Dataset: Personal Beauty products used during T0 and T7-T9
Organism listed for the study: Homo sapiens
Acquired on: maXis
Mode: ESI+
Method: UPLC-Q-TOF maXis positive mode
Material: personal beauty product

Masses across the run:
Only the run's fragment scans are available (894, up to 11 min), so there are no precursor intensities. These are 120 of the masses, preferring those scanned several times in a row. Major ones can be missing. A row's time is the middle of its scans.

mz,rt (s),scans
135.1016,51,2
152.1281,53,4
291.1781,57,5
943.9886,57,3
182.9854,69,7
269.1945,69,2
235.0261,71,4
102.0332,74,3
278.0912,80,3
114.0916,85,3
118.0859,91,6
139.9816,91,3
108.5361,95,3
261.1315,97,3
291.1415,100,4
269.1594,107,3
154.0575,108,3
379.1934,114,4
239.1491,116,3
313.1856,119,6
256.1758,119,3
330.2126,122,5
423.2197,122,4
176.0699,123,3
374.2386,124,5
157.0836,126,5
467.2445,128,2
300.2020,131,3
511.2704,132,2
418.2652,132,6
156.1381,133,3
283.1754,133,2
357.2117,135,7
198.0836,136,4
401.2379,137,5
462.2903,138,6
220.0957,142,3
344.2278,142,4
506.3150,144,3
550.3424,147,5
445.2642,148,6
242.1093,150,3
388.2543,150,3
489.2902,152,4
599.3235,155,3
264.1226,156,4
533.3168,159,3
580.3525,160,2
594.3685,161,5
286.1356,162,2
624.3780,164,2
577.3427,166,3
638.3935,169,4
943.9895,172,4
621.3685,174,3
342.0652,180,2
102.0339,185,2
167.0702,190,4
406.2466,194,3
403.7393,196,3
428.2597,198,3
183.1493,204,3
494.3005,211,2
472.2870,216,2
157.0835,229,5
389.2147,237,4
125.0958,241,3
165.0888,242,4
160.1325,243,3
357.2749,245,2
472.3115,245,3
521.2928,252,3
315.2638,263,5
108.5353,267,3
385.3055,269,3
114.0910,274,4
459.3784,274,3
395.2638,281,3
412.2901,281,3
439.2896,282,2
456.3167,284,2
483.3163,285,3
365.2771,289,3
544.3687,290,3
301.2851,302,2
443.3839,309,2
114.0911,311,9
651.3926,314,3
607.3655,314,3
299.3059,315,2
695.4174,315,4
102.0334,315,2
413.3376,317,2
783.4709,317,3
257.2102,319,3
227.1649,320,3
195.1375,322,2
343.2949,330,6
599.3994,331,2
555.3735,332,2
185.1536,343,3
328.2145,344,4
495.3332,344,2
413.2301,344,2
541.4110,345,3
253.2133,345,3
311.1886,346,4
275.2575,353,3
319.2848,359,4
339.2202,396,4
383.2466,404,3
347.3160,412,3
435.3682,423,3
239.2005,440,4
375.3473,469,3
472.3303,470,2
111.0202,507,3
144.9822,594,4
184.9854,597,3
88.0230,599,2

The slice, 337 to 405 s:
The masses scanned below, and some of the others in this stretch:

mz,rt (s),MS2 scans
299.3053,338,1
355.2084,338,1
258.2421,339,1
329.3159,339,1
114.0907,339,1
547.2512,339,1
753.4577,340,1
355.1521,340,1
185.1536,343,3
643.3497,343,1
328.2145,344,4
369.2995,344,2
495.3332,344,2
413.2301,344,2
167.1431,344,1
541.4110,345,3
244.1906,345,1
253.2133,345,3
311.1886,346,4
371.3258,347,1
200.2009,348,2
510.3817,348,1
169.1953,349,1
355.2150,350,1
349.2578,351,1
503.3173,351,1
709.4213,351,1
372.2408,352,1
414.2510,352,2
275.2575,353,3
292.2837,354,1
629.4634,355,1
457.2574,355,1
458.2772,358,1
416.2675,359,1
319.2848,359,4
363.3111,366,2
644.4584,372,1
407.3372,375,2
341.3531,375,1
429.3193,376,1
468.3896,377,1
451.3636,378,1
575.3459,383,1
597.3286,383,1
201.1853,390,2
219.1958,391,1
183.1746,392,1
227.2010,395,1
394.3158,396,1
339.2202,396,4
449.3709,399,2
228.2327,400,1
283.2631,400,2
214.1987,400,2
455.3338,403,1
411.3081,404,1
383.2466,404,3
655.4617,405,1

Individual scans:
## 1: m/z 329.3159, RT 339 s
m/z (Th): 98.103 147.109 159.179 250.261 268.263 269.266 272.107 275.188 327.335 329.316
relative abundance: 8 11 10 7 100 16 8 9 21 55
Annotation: [M+H]+ of C19H40N2O2; a weak lead is N,N-dimethyl-3-(tetradecanoylamino)propan-1-amine oxide, CCCCCCCCCCCCCC(=O)NCCC[N+](C)(C)[O-] or something close to it. A better scan would help confirm this.
Peak assignments:
- m/z 268.263 C17H34NO+ loss of C2H7NO
- m/z 329.316 C19H41N2O2+ precursor

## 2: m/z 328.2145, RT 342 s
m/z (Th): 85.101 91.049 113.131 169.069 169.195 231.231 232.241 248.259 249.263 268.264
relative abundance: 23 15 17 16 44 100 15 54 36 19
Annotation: Neutral losses: SO3 to 248.259. Fragments with one fitting formula: 169.195 C12H25+, 113.131 C8H17+, 85.101 C6H13+.

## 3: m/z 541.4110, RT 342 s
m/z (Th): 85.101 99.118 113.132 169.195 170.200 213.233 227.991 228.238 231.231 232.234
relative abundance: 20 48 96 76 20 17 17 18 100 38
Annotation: Fragments with one fitting formula: 169.195 C12H25+, 113.132 C8H17+, 99.118 C7H15+, 85.101 C6H13+.

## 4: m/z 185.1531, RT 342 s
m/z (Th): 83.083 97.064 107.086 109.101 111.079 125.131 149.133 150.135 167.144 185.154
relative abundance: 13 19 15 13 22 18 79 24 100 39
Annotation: Ion formula C11H21O2+; adduct and structure open. Class: Lactones.
Peak assignments:
- m/z 97.064 C6H9O+ loss of C5H12O
- m/z 107.086 C8H11+
- m/z 109.101 C8H13+ loss of C3H8O2
- m/z 111.079 C7H11O+ loss of C4H10O
- m/z 125.131 C9H17+ loss of C2H4O2
- m/z 149.133 C11H17+ loss of 2 H2O
- m/z 167.144 C11H19O+ loss of H2O
- m/z 185.154 C11H21O2+ precursor

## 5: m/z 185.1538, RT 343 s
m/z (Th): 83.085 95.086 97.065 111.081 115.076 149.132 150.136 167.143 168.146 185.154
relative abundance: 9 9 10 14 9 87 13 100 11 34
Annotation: Ion formula C11H21O2+; adduct and structure open. Class: Lactones.
Peak assignments:
- m/z 83.085 C6H11+
- m/z 95.086 C7H11+ loss of C4H10O2
- m/z 97.065 C6H9O+ loss of C5H12O
- m/z 111.081 C7H11O+ loss of C4H10O
- m/z 115.076 C6H11O2+ loss of C5H10
- m/z 149.132 C11H17+ loss of 2 H2O
- m/z 167.143 C11H19O+ loss of H2O
- m/z 185.154 C11H21O2+ precursor

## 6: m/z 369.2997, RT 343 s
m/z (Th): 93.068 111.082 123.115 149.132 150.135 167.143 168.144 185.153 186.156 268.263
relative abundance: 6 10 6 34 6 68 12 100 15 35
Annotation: Ion formula C22H41O4+; adduct and structure open.
Peak assignments:
- m/z 111.082 C7H11O+
- m/z 149.132 C11H17+
- m/z 167.143 C11H19O+
- m/z 185.153 C11H21O2+

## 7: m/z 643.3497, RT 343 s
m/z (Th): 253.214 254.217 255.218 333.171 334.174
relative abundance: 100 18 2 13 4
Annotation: Ion formula C28H60NaO10S2+; adduct and structure open. Class: Organic sulfuric acids and derivatives.

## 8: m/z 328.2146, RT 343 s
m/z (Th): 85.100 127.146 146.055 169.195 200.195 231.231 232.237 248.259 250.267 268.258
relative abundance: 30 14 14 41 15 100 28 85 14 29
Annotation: Neutral losses: SO3 to 248.259. Fragments with one fitting formula: 169.195 C12H25+, 85.100 C6H13+.

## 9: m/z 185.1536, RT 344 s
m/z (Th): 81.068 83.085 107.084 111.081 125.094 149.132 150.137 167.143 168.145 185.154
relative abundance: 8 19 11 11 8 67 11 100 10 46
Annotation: [M+H]+ of C11H20O2; probably delta-Undecalactone, CCCCCCC1CCCC(=O)O1 or a near isomer. Class: Lactones.
Chance of each structure for C11H20O2 [M+H]+:
- delta-Undecalactone, CCCCCCC1CCCC(=O)O1 39%
- CCCCCCC1(C)CCC(=O)O1 7%
- none of these 54%
Peak assignments:
- m/z 83.085 C6H11+
- m/z 107.084 C8H11+
- m/z 111.081 C7H11O+ loss of C4H10O
- m/z 149.132 C11H17+ loss of 2 H2O
- m/z 167.143 C11H19O+ loss of H2O
- m/z 185.154 C11H21O2+ precursor

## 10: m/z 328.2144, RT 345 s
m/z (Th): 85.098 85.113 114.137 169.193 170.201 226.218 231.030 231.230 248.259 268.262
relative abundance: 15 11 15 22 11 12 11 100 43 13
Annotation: Neutral losses: SO3 to 248.259.

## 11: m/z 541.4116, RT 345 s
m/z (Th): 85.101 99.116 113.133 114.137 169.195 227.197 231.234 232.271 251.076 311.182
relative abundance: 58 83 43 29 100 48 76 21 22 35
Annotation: Fragments with one fitting formula: 169.195 C12H25+, 113.133 C8H17+, 99.116 C7H15+, 85.101 C6H13+.

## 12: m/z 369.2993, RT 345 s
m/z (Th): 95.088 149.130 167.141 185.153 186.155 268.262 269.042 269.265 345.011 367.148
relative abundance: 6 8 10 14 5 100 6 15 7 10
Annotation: Appears at about the same time as scan 9, and the two masses fit one molecule, C11H20O2, as [M+H]+ there and [2M+H]+ here. So this ion is probably C22H41O4+.

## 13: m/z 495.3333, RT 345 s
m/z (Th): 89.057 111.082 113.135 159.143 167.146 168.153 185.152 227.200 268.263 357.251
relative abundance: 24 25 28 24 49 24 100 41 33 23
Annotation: Best ion formula, uncertain: C26H48NaO7+. The call may need more than this one scan. Some main peaks are unassigned, so the spectrum may be mixed.

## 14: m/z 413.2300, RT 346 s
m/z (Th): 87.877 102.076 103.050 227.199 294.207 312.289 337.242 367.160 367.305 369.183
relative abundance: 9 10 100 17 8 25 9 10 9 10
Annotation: Unassigned.

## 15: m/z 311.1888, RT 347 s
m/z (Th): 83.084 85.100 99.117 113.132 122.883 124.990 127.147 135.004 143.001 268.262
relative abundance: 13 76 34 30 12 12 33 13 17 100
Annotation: Fragments with one fitting formula: 127.147 C9H19+, 113.132 C8H17+, 99.117 C7H15+, 85.100 C6H13+, 83.084 C6H11+.

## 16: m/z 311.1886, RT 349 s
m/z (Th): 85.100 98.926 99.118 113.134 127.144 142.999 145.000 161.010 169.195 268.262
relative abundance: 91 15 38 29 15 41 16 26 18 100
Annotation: Fragments with one fitting formula: 169.195 C12H25+, 113.134 C8H17+, 99.118 C7H15+, 85.100 C6H13+.

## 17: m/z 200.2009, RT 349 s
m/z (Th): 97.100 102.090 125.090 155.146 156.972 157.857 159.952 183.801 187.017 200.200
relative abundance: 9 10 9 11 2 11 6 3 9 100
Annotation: Best ion formula, uncertain: C12H26NO+.

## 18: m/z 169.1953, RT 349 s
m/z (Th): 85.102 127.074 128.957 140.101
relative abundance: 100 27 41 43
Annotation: Ion formula C12H25+; adduct and structure open. Some main peaks are unassigned, so the spectrum may be mixed.

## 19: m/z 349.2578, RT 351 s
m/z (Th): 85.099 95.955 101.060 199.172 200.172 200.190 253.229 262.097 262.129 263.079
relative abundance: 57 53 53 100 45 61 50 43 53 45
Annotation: Best ion formula, uncertain: C18H37O6+. A better scan would help confirm this. Some main peaks are unassigned, so the spectrum may be mixed.

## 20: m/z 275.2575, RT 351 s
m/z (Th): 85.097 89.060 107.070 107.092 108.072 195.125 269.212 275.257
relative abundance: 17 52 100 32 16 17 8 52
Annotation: [M+H]+ of C16H34O3; a weak lead is 2-(2-dodecoxyethoxy)ethanol, CCCCCCCCCCCCOCCOCCO or something close to it. A better scan would help confirm this.
Peak assignments:
- m/z 107.070 C4H11O3+
- m/z 275.257 C16H35O3+ precursor

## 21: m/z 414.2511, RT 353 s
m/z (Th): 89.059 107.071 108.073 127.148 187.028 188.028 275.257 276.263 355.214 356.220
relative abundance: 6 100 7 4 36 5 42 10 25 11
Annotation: Likely formula C18H36O7S ([M+NH4]+, ion C18H40NO7S+).
Chance of each structure for C18H36O7S [M+NH4]+:
- CCCCCCCCCCCCOCCOCCOS(=O)(=O)OC(C)=O (in silico) 16%
- none of these 84%
Peak assignments:
- m/z 89.059 C4H9O2+
- m/z 107.071 C4H11O3+
- m/z 187.028 C4H11O6S+
- m/z 275.257 C16H35O3+
- m/z 355.214 C16H35O6S+ loss of C2H5NO

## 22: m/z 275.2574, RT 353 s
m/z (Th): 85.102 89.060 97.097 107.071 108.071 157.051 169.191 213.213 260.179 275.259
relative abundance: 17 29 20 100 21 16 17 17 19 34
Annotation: Likely formula C16H34O3 ([M+H]+, ion C16H35O3+). Class: Organooxygen compounds.
Chance of each structure for C16H34O3 [M+H]+:
- 2-(2-dodecoxyethoxy)ethanol, CCCCCCCCCCCCOCCOCCO 61%
- none of these 39%
Peak assignments:
- m/z 85.102 C6H13+
- m/z 107.071 C4H11O3+
- m/z 275.259 C16H35O3+ precursor

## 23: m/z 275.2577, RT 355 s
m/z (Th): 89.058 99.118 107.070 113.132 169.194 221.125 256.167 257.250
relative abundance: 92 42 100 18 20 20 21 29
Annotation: Best ion formula, uncertain: C16H35O3+.
Peak assignments:
- m/z 99.118 C7H15+
- m/z 107.070 C4H11O3+
- m/z 113.132 C8H17+
- m/z 169.194 C12H25+

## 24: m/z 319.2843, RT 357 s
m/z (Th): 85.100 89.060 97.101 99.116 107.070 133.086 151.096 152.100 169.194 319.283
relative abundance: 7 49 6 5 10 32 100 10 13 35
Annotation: Ion formula C18H39O4+; adduct and structure open. Class: Organooxygen compounds.
Peak assignments:
- m/z 85.100 C6H13+
- m/z 97.101 C7H13+
- m/z 99.116 C7H15+
- m/z 107.070 C4H11O3+
- m/z 151.096 C6H15O4+
- m/z 169.194 C12H25+
- m/z 319.283 C18H39O4+ precursor

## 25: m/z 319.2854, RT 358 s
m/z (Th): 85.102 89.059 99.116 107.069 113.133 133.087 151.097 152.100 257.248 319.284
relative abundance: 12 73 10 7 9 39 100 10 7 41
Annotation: Ion formula C18H39O4+; adduct and structure open.
Peak assignments:
- m/z 85.102 C6H13+
- m/z 99.116 C7H15+
- m/z 107.069 C4H11O3+
- m/z 113.133 C8H17+
- m/z 151.097 C6H15O4+
- m/z 257.248 C16H33O2+ loss of C2H6O2
- m/z 319.284 C18H39O4+ precursor

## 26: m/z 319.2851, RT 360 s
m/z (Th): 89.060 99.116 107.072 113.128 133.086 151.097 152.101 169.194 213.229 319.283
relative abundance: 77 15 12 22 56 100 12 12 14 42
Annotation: Best ion formula, uncertain: C18H39O4+. This ion alone may not settle the call.
Peak assignments:
- m/z 99.116 C7H15+
- m/z 151.097 C6H15O4+
- m/z 169.194 C12H25+
- m/z 319.283 C18H39O4+ precursor

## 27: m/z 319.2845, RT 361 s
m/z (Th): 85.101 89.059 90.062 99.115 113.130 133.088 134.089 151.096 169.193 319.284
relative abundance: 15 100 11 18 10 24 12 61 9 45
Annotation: Best ion formula, uncertain: C18H39O4+. This ion alone may not settle the call.
Peak assignments:
- m/z 85.101 C6H13+
- m/z 151.096 C6H15O4+
- m/z 319.284 C18H39O4+ precursor

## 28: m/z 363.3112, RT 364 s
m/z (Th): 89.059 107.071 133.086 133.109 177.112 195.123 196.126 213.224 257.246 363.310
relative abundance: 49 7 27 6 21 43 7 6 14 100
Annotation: [M+H]+ of C20H42O5; a weak lead is 3,6,9,12-Tetraoxatetracosan-1-ol, CCCCCCCCCCCCOCCOCCOCCOCCO or something close to it. Class: Organooxygen compounds.
Chance of each structure for C20H42O5 [M+H]+:
- 3,6,9,12-Tetraoxatetracosan-1-ol, CCCCCCCCCCCCOCCOCCOCCOCCO 41%
- none of these 59%
Peak assignments:
- m/z 107.071 C4H11O3+
- m/z 195.123 C8H19O5+
- m/z 257.246 C16H33O2+
- m/z 363.310 C20H43O5+ precursor

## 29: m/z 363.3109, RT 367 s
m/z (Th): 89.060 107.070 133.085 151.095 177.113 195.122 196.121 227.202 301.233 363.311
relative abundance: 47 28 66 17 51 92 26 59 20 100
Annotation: [M+H]+ of C20H42O5; a weak lead is 3,6,9,12-Tetraoxatetracosan-1-ol, CCCCCCCCCCCCOCCOCCOCCOCCO or something close to it. Class: Organooxygen compounds.
Chance of each structure for C20H42O5 [M+H]+:
- 3,6,9,12-Tetraoxatetracosan-1-ol, CCCCCCCCCCCCOCCOCCOCCOCCO 31%
- 2-[2-[2-[2-(4-methylundecoxy)ethoxy]ethoxy]ethoxy]ethanol, CCCCCCCC(C)CCCOCCOCCOCCOCCO 15%
- 2-[2-[2-[2-(8-methylundecoxy)ethoxy]ethoxy]ethoxy]ethanol, CCCC(C)CCCCCCCOCCOCCOCCOCCO 3%
- none of these 51%
Peak assignments:
- m/z 107.070 C4H11O3+
- m/z 151.095 C6H15O4+
- m/z 195.122 C8H19O5+
- m/z 363.311 C20H43O5+ precursor

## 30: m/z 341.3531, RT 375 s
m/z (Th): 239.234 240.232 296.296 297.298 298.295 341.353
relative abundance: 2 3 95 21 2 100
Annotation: [M+H]+ of C21H44N2O; probably N-[3-(dimethylamino)propyl]hexadecanamide, CCCCCCCCCCCCCCCC(=O)NCCCN(C)C or a near isomer. Class: Fatty Acyls.
Peak assignments:
- m/z 296.296 C19H38NO+ loss of C2H7N
- m/z 341.353 C21H45N2O+ precursor

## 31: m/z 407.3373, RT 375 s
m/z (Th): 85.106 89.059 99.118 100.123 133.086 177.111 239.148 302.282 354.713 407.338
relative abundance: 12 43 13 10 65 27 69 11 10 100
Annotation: [M+H]+ of C22H46O6; a weak lead is Laureth-5, CCCCCCCCCCCCOCCOCCOCCOCCOCCO or something close to it. Class: Organooxygen compounds.
Peak assignments:
- m/z 99.118 C7H15+
- m/z 239.148 C10H23O6+
- m/z 407.338 C22H47O6+ precursor

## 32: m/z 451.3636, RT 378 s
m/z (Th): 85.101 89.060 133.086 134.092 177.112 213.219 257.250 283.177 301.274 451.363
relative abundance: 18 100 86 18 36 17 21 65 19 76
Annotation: [M+H]+ of C24H50O7; a weak lead is Hexaethylene glycol monododecyl ether, CCCCCCCCCCCCOCCOCCOCCOCCOCCOCCO or something close to it. Class: Organooxygen compounds.
Chance of each structure for C24H50O7 [M+H]+:
- Hexaethylene glycol monododecyl ether, CCCCCCCCCCCCOCCOCCOCCOCCOCCOCCO 43%
- none of these 57%
Peak assignments:
- m/z 85.101 C6H13+
- m/z 283.177 C12H27O7+
- m/z 301.274 C18H37O3+
- m/z 451.363 C24H51O7+ precursor

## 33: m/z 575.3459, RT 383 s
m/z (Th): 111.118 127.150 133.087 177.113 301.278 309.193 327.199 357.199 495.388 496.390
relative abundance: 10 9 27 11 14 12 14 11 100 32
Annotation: [M+H]+ of C26H54O11S; a weak lead is CCCCCCCCCCCCOCCOCCOCCOCCOCCOCCOCCOS(=O)(=O)O or something close to it. A better scan would help confirm this.
Peak assignments:
- m/z 111.118 C8H15+
- m/z 133.087 C6H13O3+
- m/z 177.113 C8H17O4+
- m/z 309.193 C14H29O7+
- m/z 327.199 C14H31O8+
- m/z 495.388 C26H55O8+ loss of SO3

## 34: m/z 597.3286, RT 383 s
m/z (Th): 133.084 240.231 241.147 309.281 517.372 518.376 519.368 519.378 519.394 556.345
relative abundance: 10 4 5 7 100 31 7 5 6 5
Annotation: Comes out with scan 33, and the two masses fit one molecule, C26H54O11S, as [M+H]+ there and [M+Na]+ here. The ion is then C26H54NaO11S+.
Peak assignments:
- m/z 133.084 C6H13O3+
- m/z 309.281 C20H37O2+
- m/z 517.372 C26H54NaO8+ loss of SO3

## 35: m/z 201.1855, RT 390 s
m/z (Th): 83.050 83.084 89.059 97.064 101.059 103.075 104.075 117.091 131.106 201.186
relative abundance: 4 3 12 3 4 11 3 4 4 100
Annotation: Likely formula C12H24O2 ([M+H]+, ion C12H25O2+). Class: Fatty Acyls.
Peak assignments:
- m/z 83.050 C5H7O+
- m/z 83.084 C6H11+
- m/z 97.064 C6H9O+
- m/z 101.059 C5H9O2+
- m/z 103.075 C5H11O2+ loss of C7H14
- m/z 117.091 C6H13O2+ loss of C6H12
- m/z 131.106 C7H15O2+ loss of C5H10
- m/z 201.186 C12H25O2+ precursor

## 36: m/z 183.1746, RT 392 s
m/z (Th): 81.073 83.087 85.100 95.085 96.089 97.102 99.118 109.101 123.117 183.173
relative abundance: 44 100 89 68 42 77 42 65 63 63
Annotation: Ion formula C12H23O+; adduct and structure open.
Peak assignments:
- m/z 83.087 C6H11+
- m/z 85.100 C6H13+ loss of C6H10O
- m/z 95.085 C7H11+ loss of C5H12O
- m/z 97.102 C7H13+ loss of C5H10O
- m/z 99.118 C7H15+ loss of C5H8O
- m/z 109.101 C8H13+ loss of C4H10O
- m/z 123.117 C9H15+ loss of C3H8O
- m/z 183.173 C12H23O+ precursor

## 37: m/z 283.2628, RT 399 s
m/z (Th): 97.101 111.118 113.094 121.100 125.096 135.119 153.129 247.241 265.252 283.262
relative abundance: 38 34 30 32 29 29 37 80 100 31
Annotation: Ion formula C18H35O2+; adduct and structure open. Class: Fatty Acyls.
Peak assignments:
- m/z 97.101 C7H13+
- m/z 111.118 C8H15+
- m/z 121.100 C9H13+
- m/z 125.096 C8H13O+
- m/z 247.241 C18H31+ loss of 2 H2O
- m/z 265.252 C18H33O+ loss of H2O
- m/z 283.262 C18H35O2+ precursor

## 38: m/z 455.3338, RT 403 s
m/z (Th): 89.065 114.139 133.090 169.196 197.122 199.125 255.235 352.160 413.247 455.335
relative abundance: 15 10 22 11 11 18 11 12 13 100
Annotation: Best ion formula, uncertain: C24H48NaO6+. This ion alone may not settle the call.

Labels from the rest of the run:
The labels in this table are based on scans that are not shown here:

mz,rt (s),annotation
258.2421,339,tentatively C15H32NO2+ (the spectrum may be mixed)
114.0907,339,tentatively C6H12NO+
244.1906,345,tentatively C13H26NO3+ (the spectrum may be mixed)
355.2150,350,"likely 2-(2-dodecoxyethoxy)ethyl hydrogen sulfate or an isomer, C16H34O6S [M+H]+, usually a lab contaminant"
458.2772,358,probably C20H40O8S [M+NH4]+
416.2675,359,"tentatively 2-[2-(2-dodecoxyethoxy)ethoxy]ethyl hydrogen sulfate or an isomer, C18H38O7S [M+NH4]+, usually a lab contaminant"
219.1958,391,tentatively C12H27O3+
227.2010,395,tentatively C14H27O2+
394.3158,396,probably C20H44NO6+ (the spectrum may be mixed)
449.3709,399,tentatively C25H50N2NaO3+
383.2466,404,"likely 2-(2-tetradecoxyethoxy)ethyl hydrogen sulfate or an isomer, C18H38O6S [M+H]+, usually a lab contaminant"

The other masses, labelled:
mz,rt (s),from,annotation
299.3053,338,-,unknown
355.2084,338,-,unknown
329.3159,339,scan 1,"tentatively N,N-dimethyl-3-(tetradecanoylamino)propan-1-amine oxide or an isomer, C19H40N2O2 [M+H]+, usually a lab contaminant"
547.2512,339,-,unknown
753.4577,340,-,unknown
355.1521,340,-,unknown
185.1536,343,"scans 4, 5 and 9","likely delta-Undecalactone or an isomer, C11H20O2 [M+H]+"
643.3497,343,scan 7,C28H60NaO10S2+
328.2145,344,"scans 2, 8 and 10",unknown
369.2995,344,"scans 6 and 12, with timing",probably [2M+H]+ of the molecule that gives 185.1536 (likely delta-Undecalactone or an isomer)
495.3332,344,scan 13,tentatively C26H48NaO7+ (the spectrum may be mixed)
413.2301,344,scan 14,unknown
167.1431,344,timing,probably [M+H-H2O]+ of the molecule that gives 185.1536 (likely delta-Undecalactone or an isomer)
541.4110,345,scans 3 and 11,unknown
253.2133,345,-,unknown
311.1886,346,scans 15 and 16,unknown
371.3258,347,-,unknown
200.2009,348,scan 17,tentatively C12H26NO+
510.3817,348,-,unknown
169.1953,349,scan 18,probably C12H25+ (the spectrum may be mixed)
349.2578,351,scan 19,tentatively C18H37O6+ (the spectrum may be mixed)
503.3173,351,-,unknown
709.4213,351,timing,"probably [2M+H]+ of the molecule that gives 355.2150 (likely 2-(2-dodecoxyethoxy)ethyl hydrogen sulfate or an isomer), usually a lab contaminant"
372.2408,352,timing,"probably [M+NH4]+ of the molecule that gives 355.2150 (likely 2-(2-dodecoxyethoxy)ethyl hydrogen sulfate or an isomer), usually a lab contaminant"
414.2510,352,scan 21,probably C18H36O7S [M+NH4]+
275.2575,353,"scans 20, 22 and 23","tentatively 2-(2-dodecoxyethoxy)ethanol or an isomer, C16H34O3 [M+H]+, usually a lab contaminant"
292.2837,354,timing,"probably [M+NH4]+ of the molecule that gives 275.2575 (tentatively 2-(2-dodecoxyethoxy)ethanol or an isomer), usually a lab contaminant"
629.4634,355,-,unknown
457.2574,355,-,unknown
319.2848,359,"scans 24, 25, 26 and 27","C18H39O4+, in a PEG-type series, so probably a contaminant"
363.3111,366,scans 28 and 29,"tentatively 3,6,9,12-Tetraoxatetracosan-1-ol or an isomer, C20H42O5 [M+H]+, usually a lab contaminant"
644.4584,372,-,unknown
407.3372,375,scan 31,"tentatively Laureth-5 or an isomer, C22H46O6 [M+H]+, usually a lab contaminant"
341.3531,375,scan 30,"likely N-[3-(dimethylamino)propyl]hexadecanamide or an isomer, C21H44N2O [M+H]+, usually a lab contaminant"
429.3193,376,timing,"probably [M+Na]+ of the molecule that gives 407.3372 (tentatively Laureth-5 or an isomer), usually a lab contaminant"
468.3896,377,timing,"probably [M+NH4]+ of the molecule that gives 451.3636 (tentatively Hexaethylene glycol monododecyl ether or an isomer), usually a lab contaminant"
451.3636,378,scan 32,"tentatively Hexaethylene glycol monododecyl ether or an isomer, C24H50O7 [M+H]+, usually a lab contaminant"
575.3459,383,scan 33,"tentatively CCCCCCCCCCCCOCCOCCOCCOCCOCCOCCOCCOS(=O)(=O)O or an isomer, C26H54O11S [M+H]+, usually a lab contaminant"
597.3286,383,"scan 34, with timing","probably [M+Na]+ of the molecule that gives 575.3459 (tentatively CCCCCCCCCCCCOCCOCCOCCOCCOCCOCCOCCOS(=O)(=O)O or an isomer), usually a lab contaminant"
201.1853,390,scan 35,probably C12H24O2 [M+H]+
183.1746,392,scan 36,C12H23O+
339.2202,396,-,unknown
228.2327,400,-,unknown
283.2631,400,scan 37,C18H35O2+
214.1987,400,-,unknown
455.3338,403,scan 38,tentatively C24H48NaO6+
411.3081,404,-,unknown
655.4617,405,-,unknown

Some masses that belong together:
- At 343 s, 3 masses probably come from one molecule, likely delta-Undecalactone or an isomer (C11H20O2): 185.1536 [M+H]+, 167.1431 [M+H-H2O]+ and 369.2995 [2M+H]+.
- At 350 s, 3 masses probably come from one molecule, likely 2-(2-dodecoxyethoxy)ethyl hydrogen sulfate or an isomer (C16H34O6S), usually a lab contaminant: 355.2150 [M+H]+, 372.2408 [M+NH4]+ and 709.4213 [2M+H]+.
- At 353 s, 2 masses probably come from one molecule, tentatively 2-(2-dodecoxyethoxy)ethanol or an isomer (C16H34O3), usually a lab contaminant: 275.2575 [M+H]+ and 292.2837 [M+NH4]+.
- At 375 s, 2 masses probably come from one molecule, tentatively Laureth-5 or an isomer (C22H46O6), usually a lab contaminant: 407.3372 [M+H]+ and 429.3193 [M+Na]+.
- At 378 s, 2 masses probably come from one molecule, tentatively Hexaethylene glycol monododecyl ether or an isomer (C24H50O7), usually a lab contaminant: 451.3636 [M+H]+ and 468.3896 [M+NH4]+.
- At 383 s, 2 masses probably come from one molecule, tentatively CCCCCCCCCCCCOCCOCCOCCOCCOCCOCCOCCOS(=O)(=O)O or an isomer (C26H54O11S), usually a lab contaminant: 575.3459 [M+H]+ and 597.3286 [M+Na]+.